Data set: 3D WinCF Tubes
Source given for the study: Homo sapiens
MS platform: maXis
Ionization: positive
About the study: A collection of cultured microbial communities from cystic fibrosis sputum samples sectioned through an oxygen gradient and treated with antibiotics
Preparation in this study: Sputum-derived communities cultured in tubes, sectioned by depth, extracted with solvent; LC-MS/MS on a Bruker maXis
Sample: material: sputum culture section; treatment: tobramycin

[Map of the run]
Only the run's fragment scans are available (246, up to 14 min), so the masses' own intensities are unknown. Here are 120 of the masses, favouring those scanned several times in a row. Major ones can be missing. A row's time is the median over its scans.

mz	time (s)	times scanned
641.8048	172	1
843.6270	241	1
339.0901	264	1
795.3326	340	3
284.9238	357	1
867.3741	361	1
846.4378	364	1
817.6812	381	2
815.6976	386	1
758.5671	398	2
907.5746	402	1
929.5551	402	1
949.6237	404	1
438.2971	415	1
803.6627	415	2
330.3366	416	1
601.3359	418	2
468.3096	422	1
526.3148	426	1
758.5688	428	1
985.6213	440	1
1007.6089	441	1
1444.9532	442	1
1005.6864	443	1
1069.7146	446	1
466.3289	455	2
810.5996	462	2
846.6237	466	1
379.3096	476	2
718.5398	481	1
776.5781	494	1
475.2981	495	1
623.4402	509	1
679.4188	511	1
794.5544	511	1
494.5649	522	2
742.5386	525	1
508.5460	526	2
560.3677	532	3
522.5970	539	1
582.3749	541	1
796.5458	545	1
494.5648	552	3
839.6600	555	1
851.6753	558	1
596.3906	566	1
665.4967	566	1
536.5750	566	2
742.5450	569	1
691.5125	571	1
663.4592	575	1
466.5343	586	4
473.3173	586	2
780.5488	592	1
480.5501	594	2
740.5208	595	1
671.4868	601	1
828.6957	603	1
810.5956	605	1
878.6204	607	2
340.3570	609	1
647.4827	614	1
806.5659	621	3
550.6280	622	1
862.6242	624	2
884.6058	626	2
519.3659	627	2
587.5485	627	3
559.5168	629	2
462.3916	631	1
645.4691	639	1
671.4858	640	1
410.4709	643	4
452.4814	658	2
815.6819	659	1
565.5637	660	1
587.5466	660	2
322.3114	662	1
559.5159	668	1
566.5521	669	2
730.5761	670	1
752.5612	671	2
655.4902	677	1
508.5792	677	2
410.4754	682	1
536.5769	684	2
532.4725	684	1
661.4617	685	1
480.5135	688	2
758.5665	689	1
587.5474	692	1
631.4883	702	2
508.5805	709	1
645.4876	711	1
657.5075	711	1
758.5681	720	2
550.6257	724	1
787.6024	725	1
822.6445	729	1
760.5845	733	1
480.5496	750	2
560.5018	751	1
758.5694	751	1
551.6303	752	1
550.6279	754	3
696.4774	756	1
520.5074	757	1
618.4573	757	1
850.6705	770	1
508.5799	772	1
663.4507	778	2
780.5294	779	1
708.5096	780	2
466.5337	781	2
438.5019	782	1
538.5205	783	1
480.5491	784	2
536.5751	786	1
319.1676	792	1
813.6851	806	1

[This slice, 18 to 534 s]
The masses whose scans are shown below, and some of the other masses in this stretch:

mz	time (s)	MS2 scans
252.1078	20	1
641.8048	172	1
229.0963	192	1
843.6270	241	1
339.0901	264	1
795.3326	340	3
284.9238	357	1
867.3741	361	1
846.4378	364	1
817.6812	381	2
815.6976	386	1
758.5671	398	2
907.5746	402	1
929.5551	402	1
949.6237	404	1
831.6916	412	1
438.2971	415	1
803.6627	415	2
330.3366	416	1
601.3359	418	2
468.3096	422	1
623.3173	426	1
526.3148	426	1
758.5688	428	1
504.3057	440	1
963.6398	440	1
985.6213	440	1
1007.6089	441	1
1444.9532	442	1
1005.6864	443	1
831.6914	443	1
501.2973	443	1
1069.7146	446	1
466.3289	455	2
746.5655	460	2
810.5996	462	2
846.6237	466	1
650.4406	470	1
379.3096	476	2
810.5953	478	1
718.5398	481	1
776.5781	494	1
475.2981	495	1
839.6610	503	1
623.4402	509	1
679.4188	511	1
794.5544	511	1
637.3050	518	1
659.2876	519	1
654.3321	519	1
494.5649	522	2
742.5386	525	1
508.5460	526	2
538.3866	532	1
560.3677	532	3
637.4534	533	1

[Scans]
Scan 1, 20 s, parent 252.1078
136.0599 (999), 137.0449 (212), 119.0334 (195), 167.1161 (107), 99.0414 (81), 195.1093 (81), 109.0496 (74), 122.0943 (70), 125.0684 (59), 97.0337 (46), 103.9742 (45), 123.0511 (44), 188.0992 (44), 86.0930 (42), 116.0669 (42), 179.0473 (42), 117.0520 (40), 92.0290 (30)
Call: [M+H]+ of C10H13N5O3; best candidate, uncertain: Deoxyadenosine, Nc1ncnc2c1ncn2C1CC(O)C(CO)O1.
Annotated peaks: 109.0496: C4H5N4+ | 119.0334: C5H3N4+ | 136.0599: C5H6N5+ | 137.0449: C5H5N4O+
Possible structures for C10H13N5O3 [M+H]+ (probability): Deoxyadenosine, Nc1ncnc2c1ncn2C1CC(O)C(CO)O1 (57%) | 5'-deoxyadenosine, CC1OC(n2cnc3c(N)ncnc32)C(O)C1O (4%) | cordycepin, Nc1ncnc2c1ncn2C1OC(CO)CC1O (4%) | other (35%)

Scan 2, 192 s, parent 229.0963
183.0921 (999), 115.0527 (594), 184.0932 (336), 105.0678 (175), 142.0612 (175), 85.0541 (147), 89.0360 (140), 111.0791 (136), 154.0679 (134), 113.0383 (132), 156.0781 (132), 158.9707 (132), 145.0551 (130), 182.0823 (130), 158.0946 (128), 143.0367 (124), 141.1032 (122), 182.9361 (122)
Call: Best ion formula, uncertain: C13H13N2O2+.

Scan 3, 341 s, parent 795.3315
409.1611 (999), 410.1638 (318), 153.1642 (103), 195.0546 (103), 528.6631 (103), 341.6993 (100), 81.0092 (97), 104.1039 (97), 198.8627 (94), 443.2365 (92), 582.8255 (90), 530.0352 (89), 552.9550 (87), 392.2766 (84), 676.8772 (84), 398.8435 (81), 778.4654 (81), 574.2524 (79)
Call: Best ion formula, uncertain: C44H52NaO12+. This ion alone may not settle the call.
Annotated peaks: 153.1642: C11H21+

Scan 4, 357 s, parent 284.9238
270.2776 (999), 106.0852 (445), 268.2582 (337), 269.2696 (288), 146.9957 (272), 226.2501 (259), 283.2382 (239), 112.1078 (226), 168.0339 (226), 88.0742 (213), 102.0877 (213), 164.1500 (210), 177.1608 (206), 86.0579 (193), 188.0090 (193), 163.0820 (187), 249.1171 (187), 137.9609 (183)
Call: No annotation.

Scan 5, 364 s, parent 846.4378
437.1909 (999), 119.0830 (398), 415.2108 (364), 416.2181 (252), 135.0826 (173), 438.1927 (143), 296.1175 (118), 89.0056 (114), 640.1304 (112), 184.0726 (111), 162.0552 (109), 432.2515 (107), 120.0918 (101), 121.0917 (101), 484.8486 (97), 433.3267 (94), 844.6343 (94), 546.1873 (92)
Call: Best ion formula, uncertain: C48H64NO12+. This ion alone may not settle the call.
Annotated peaks: 162.0552: C9H8NO2+ | 415.2108: C24H31O6+ | 432.2515: C28H34NO3+ | 433.3267: C27H45O4+

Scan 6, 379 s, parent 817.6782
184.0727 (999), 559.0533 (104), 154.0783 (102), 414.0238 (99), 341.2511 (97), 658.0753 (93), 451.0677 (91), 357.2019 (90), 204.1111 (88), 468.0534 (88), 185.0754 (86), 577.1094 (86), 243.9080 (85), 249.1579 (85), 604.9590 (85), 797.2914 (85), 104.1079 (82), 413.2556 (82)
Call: Likely the lipid PC O-38:2 (C46H90NO7P, [M+NH4]+).
Annotated peaks: 104.1079: C5H14NO+ | 249.1579: C14H21N2O2+

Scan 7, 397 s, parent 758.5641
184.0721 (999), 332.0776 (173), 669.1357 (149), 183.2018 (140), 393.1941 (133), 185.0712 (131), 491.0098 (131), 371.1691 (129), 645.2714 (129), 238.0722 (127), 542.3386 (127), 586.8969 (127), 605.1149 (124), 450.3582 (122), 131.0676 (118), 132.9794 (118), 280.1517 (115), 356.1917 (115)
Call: Tentatively the lipid PC 34:2 (C42H80NO8P, [M+H]+). This scan alone may not settle the call.
Annotated peaks: 238.0722: C11H12NO5+ | 280.1517: C15H22NO4+ | 450.3582: C27H48NO4+

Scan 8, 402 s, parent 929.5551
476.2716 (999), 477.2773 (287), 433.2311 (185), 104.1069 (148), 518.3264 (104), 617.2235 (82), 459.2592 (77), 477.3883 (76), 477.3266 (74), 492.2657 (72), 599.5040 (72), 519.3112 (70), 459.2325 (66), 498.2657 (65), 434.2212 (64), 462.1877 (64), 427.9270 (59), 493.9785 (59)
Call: Best ion formula, uncertain: C42H88N2NaO14P2+. This ion alone may not settle the call.
Annotated peaks: 104.1069: C5H14NO+ | 617.2235: C21H44N2NaO13P2+

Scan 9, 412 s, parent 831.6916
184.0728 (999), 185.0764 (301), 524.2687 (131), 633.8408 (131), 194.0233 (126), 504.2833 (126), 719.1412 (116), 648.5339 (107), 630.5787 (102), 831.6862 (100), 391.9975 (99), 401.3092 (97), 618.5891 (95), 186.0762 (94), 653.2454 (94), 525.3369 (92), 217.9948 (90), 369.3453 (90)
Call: Best ion formula, uncertain: C47H96N2O7P+. This scan alone may not settle the call.
Annotated peaks: 369.3453: C22H45N2O2+ | 618.5891: C37H81NO3P+ | 648.5339: C36H75NO6P+

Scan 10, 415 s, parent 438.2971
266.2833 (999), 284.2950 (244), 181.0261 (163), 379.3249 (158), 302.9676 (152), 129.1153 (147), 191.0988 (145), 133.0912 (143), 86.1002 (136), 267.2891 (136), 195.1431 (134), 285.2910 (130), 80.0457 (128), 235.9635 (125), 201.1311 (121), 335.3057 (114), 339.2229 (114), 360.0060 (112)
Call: Best ion formula, uncertain: C21H45NO6P+.

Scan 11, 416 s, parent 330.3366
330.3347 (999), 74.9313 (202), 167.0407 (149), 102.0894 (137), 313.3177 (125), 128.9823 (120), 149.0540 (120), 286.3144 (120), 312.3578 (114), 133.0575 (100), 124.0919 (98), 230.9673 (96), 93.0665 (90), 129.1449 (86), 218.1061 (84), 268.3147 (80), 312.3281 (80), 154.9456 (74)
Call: Best ion formula, uncertain: C20H44NO2+. This scan alone may not settle the call. Much of the strong signal is not assigned to this ion.

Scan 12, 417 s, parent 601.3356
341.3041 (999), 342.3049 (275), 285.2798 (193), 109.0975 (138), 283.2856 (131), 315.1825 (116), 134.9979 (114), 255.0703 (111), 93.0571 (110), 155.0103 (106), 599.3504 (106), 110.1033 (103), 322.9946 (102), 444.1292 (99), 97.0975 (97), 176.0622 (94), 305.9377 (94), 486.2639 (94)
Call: Tentatively the lipid LPI 18:0 (C27H53O12P, [M+H]+).
Annotated peaks: 155.0103: C3H8O5P+ | 255.0703: C8H15O9+ | 285.2798: C18H37O2+ | 341.3041: C21H41O3+

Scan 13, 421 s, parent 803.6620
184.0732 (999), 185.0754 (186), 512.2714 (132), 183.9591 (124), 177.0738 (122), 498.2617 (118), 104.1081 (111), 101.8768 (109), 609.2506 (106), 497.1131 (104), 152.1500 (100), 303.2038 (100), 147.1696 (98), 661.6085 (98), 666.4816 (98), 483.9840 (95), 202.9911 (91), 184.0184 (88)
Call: Likely the lipid SM 40:0;O4 (C45H93N2O8P, [M+H-H2O]+).

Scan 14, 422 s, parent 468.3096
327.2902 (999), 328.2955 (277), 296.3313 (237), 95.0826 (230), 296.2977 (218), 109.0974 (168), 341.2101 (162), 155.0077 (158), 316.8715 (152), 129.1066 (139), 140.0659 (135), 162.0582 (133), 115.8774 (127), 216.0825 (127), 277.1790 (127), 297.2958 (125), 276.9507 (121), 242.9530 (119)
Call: The ion is C22H47NO7P+.

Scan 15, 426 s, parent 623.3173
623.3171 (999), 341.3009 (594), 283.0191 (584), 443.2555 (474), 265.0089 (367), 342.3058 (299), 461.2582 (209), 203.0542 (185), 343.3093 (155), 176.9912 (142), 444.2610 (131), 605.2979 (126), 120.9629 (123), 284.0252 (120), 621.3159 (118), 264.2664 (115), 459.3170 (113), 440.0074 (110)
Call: Best ion formula, uncertain: C27H53NaO12P+.
Annotated peaks: 176.9912: C3H7NaO5P+ | 203.0542: C8H11O6+ | 341.3009: C21H41O3+ | 443.2555: C21H41NaO6P+ | 459.3170: C23H49NaO5P+ | 623.3171: C27H53NaO12P+ (precursor)

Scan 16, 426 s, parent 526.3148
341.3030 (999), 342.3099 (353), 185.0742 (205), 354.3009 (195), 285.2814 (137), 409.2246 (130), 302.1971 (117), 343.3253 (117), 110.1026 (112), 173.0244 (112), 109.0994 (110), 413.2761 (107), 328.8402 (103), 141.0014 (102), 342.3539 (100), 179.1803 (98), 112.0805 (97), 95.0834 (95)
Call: Likely the lipid LPS 18:0 (C24H48NO9P, [M+H]+).
Annotated peaks: 109.0994: C8H13+ | 179.1803: C13H23+ | 302.1971: C15H28NO5+ | 341.3030: C21H41O3+ | 354.3009: C21H40NO3+

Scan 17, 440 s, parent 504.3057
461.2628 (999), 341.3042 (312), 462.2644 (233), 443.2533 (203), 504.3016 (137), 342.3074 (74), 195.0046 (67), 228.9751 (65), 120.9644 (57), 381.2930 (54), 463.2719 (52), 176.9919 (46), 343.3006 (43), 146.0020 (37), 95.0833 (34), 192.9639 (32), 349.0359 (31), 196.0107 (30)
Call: C23H48NO7P, [M+Na]+: LPE 18:0 or an isomer (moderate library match). Class: lysophosphatidylethanolamine.
Annotated peaks: 176.9919: C3H7NaO5P+ | 341.3042: C21H41O3+ | 381.2930: C21H42NaO4+ | 443.2533: C21H41NaO6P+ (loss of C2H7NO) | 461.2628: C21H43NaO7P+ (loss of C2H5N) | 504.3016: C23H48NNaO7P+ (precursor)

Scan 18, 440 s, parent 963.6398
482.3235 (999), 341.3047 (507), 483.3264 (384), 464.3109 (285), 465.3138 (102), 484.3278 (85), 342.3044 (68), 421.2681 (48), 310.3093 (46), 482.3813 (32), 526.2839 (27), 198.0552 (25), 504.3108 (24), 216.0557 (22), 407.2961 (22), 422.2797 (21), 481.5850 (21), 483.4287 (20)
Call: Comes out with scan 17, and together they fit one molecule, C23H48NO7P, as [M+Na]+ there and [2M+H]+ here. The ion is then C46H97N2O14P2+.
Annotated peaks: 310.3093: C20H40NO+

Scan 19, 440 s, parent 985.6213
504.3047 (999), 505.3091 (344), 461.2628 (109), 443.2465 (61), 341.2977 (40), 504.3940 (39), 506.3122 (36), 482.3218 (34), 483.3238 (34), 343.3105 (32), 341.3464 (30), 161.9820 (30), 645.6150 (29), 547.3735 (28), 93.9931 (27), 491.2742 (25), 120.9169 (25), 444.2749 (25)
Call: Elutes with scan 17, and the two masses fit one molecule, C23H48NO7P, as [M+Na]+ there and [2M+Na]+ here. So this ion is probably C46H96N2NaO14P2+.

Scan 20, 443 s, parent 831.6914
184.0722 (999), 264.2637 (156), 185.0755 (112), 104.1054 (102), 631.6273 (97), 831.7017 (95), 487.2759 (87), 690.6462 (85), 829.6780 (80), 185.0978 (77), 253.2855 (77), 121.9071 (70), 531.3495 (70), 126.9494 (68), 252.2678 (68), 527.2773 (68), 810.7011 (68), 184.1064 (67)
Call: C47H96N2O7P+; most likely C47H92NO7P as [M+NH4]+. No structure assigned.
Annotated peaks: 104.1054: C5H14NO+ | 252.2678: C17H34N+ | 690.6462: C41H89NO4P+ | 831.7017: C47H96N2O7P+ (precursor)

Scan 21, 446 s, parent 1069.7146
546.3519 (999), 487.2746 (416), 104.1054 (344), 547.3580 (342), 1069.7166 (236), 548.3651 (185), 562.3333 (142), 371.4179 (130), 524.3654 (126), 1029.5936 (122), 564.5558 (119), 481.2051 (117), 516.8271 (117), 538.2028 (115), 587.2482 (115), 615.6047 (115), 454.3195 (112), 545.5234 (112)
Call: The ion is C52H108N2NaO14P2+. This ion alone may not settle the call. Much of the strong signal is not assigned to this ion.

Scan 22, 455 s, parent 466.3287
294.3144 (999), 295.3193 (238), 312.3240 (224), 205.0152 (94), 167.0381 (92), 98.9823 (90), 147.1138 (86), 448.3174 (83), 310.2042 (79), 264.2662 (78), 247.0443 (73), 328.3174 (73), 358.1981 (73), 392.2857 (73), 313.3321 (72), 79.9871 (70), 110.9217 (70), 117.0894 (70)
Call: Tentatively the lipid LPE O-18:1 (C23H48NO6P, [M+H]+).
Annotated peaks: 117.0894: C6H13O2+ | 264.2662: C18H34N+ | 294.3144: C20H40N+ | 312.3240: C20H42NO+ | 328.3174: C20H42NO2+ | 448.3174: C23H47NO5P+ (loss of H2O)

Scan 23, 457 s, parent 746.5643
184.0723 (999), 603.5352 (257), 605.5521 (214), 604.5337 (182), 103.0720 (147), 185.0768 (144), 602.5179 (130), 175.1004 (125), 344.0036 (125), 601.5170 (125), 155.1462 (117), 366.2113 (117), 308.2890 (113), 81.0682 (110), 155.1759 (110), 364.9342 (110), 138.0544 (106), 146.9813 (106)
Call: Best ion formula, uncertain: C41H81NO8P+.
Annotated peaks: 81.0682: C6H9+ | 138.0544: C7H8NO2+ | 601.5170: C39H69O4+ | 603.5352: C39H71O4+ | 605.5521: C39H73O4+

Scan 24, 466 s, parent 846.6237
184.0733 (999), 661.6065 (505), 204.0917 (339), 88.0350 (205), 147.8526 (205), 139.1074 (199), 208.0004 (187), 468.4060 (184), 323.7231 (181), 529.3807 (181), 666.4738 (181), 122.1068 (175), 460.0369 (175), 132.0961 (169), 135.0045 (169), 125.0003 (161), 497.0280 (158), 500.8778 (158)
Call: PS 40:1, C46H88NO10P, [M+H]+; phosphatidylserine by its class-specific fragments.
Annotated peaks: 468.4060: C28H54NO4+ | 529.3807: C26H58O8P+ | 666.4738: C34H69NO9P+

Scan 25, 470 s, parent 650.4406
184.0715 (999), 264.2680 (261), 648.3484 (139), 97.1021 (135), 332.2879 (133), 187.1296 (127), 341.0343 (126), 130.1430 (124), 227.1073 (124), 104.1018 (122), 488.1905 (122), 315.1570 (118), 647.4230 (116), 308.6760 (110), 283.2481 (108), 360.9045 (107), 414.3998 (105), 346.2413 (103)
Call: Tentatively the lipid PC 25:1;O (C33H64NO9P, [M+H]+).
Annotated peaks: 97.1021: C7H13+ | 227.1073: C15H15O2+ | 264.2680: C18H34N+

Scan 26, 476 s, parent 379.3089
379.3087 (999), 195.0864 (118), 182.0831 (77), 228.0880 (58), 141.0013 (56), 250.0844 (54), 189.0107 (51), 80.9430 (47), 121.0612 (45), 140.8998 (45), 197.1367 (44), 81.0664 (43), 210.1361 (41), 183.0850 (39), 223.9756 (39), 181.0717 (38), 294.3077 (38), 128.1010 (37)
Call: Best ion formula, uncertain: C24H40N2Na+. This scan alone may not settle the call.

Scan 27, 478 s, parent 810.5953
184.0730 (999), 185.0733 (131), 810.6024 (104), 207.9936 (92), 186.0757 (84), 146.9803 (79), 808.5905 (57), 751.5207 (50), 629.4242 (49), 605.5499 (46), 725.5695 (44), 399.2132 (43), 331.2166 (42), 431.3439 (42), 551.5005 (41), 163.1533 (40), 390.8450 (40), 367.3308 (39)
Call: Likely the lipid PC 38:4 (C46H84NO8P, [M+H]+).
Annotated peaks: 551.5005: C35H67O4+ | 605.5499: C39H73O4+ | 751.5207: C43H76O8P+ (loss of C3H9N) | 810.6024: C46H85NO8P+ (precursor)

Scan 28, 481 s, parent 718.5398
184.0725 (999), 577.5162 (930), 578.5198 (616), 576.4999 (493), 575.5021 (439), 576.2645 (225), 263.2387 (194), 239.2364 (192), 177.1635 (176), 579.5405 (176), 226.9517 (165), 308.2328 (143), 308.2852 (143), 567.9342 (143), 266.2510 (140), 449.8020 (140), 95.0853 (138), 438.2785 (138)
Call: The ion is C39H77NO8P+. Class: Glycerophospholipids.
Annotated peaks: 95.0853: C7H11+ | 177.1635: C13H21+ | 239.2364: C16H31O+ | 308.2328: C15H35NO3P+ | 575.5021: C37H67O4+ | 576.4999: C36H66NO4+ | 577.5162: C37H69O4+

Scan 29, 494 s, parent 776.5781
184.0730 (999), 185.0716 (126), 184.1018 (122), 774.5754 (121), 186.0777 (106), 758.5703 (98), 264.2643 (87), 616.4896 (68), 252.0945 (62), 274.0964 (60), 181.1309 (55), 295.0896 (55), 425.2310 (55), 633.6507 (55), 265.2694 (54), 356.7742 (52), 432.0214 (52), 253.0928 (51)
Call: Best ion formula, uncertain: C42H83NO9P+. Class: Glycerophospholipids.
Annotated peaks: 758.5703: C42H81NO8P+ (loss of H2O)

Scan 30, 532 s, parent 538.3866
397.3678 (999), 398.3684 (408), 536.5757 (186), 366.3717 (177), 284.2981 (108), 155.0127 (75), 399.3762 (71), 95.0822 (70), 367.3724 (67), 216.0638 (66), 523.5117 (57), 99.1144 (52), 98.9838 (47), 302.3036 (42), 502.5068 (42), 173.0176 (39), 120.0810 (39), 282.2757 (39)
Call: lysophosphatidylethanolamine; LPE 22:0; C27H56NO7P; [M+H]+.
Annotated peaks: 98.9838: H4O4P+ | 302.3036: C18H40NO2+ | 366.3717: C24H48NO+ | 397.3678: C25H49O3+

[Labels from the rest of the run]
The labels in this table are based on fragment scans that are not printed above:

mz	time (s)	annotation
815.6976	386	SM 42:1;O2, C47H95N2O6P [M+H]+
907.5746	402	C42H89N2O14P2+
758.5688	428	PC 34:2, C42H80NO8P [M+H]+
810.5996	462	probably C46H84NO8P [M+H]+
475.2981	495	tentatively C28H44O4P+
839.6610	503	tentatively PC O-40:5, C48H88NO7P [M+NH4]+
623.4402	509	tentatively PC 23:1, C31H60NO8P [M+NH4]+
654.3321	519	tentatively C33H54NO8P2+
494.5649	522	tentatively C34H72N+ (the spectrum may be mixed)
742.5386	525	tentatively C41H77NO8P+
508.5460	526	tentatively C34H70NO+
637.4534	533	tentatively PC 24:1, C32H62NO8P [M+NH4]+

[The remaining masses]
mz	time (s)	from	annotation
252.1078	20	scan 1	tentatively Deoxyadenosine, C10H13N5O3 [M+H]+
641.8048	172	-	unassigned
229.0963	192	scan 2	tentatively C13H13N2O2+
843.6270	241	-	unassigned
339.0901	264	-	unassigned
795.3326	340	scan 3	tentatively C44H52NaO12+
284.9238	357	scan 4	unassigned
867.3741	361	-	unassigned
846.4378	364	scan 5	tentatively C48H64NO12+
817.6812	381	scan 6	likely PC O-38:2, C46H90NO7P [M+NH4]+
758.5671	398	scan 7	tentatively PC 34:2, C42H80NO8P [M+H]+
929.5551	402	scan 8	tentatively C42H88N2NaO14P2+
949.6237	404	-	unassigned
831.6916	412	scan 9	tentatively C47H96N2O7P+
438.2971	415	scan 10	tentatively C21H45NO6P+
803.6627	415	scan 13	likely SM 40:0;O4, C45H93N2O8P [M+H-H2O]+
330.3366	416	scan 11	tentatively C20H44NO2+ (the spectrum may be mixed)
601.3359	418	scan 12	tentatively LPI 18:0, C27H53O12P [M+H]+
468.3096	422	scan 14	probably C22H47NO7P+
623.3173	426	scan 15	tentatively C27H53NaO12P+
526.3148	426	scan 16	likely LPS 18:0, C24H48NO9P [M+H]+
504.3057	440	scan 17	tentatively LPE 18:0 or an isomer, C23H48NO7P [M+Na]+
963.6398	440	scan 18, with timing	probably [2M+H]+ of the molecule that gives 504.3057 (tentatively LPE 18:0 or an isomer)
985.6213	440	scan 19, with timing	probably [2M+Na]+ of the molecule that gives 504.3057 (tentatively LPE 18:0 or an isomer)
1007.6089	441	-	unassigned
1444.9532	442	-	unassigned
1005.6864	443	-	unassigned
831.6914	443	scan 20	probably C47H92NO7P [M+NH4]+
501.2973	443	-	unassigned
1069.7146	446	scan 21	probably C52H108N2NaO14P2+ (the spectrum may be mixed)
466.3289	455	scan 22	tentatively LPE O-18:1, C23H48NO6P [M+H]+
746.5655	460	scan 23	tentatively C41H81NO8P+
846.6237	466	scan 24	PS 40:1, C46H88NO10P [M+H]+
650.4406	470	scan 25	tentatively PC 25:1;O, C33H64NO9P [M+H]+
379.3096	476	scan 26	tentatively C24H40N2Na+
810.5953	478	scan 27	likely PC 38:4, C46H84NO8P [M+H]+
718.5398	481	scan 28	C39H77NO8P+
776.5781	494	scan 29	tentatively C42H83NO9P+
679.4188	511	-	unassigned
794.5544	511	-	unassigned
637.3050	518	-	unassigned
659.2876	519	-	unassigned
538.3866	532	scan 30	LPE 22:0, C27H56NO7P [M+H]+
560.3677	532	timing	probably [M+Na]+ of the molecule that gives 538.3866 (LPE 22:0)

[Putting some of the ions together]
- At 440 s, 3 masses probably come from one molecule, tentatively LPE 18:0 or an isomer (C23H48NO7P): 504.3057 [M+Na]+, 963.6398 [2M+H]+ and 985.6213 [2M+Na]+.
- At 532 s, 2 masses probably come from one molecule, LPE 22:0 (C27H56NO7P): 538.3866 [M+H]+ and 560.3677 [M+Na]+.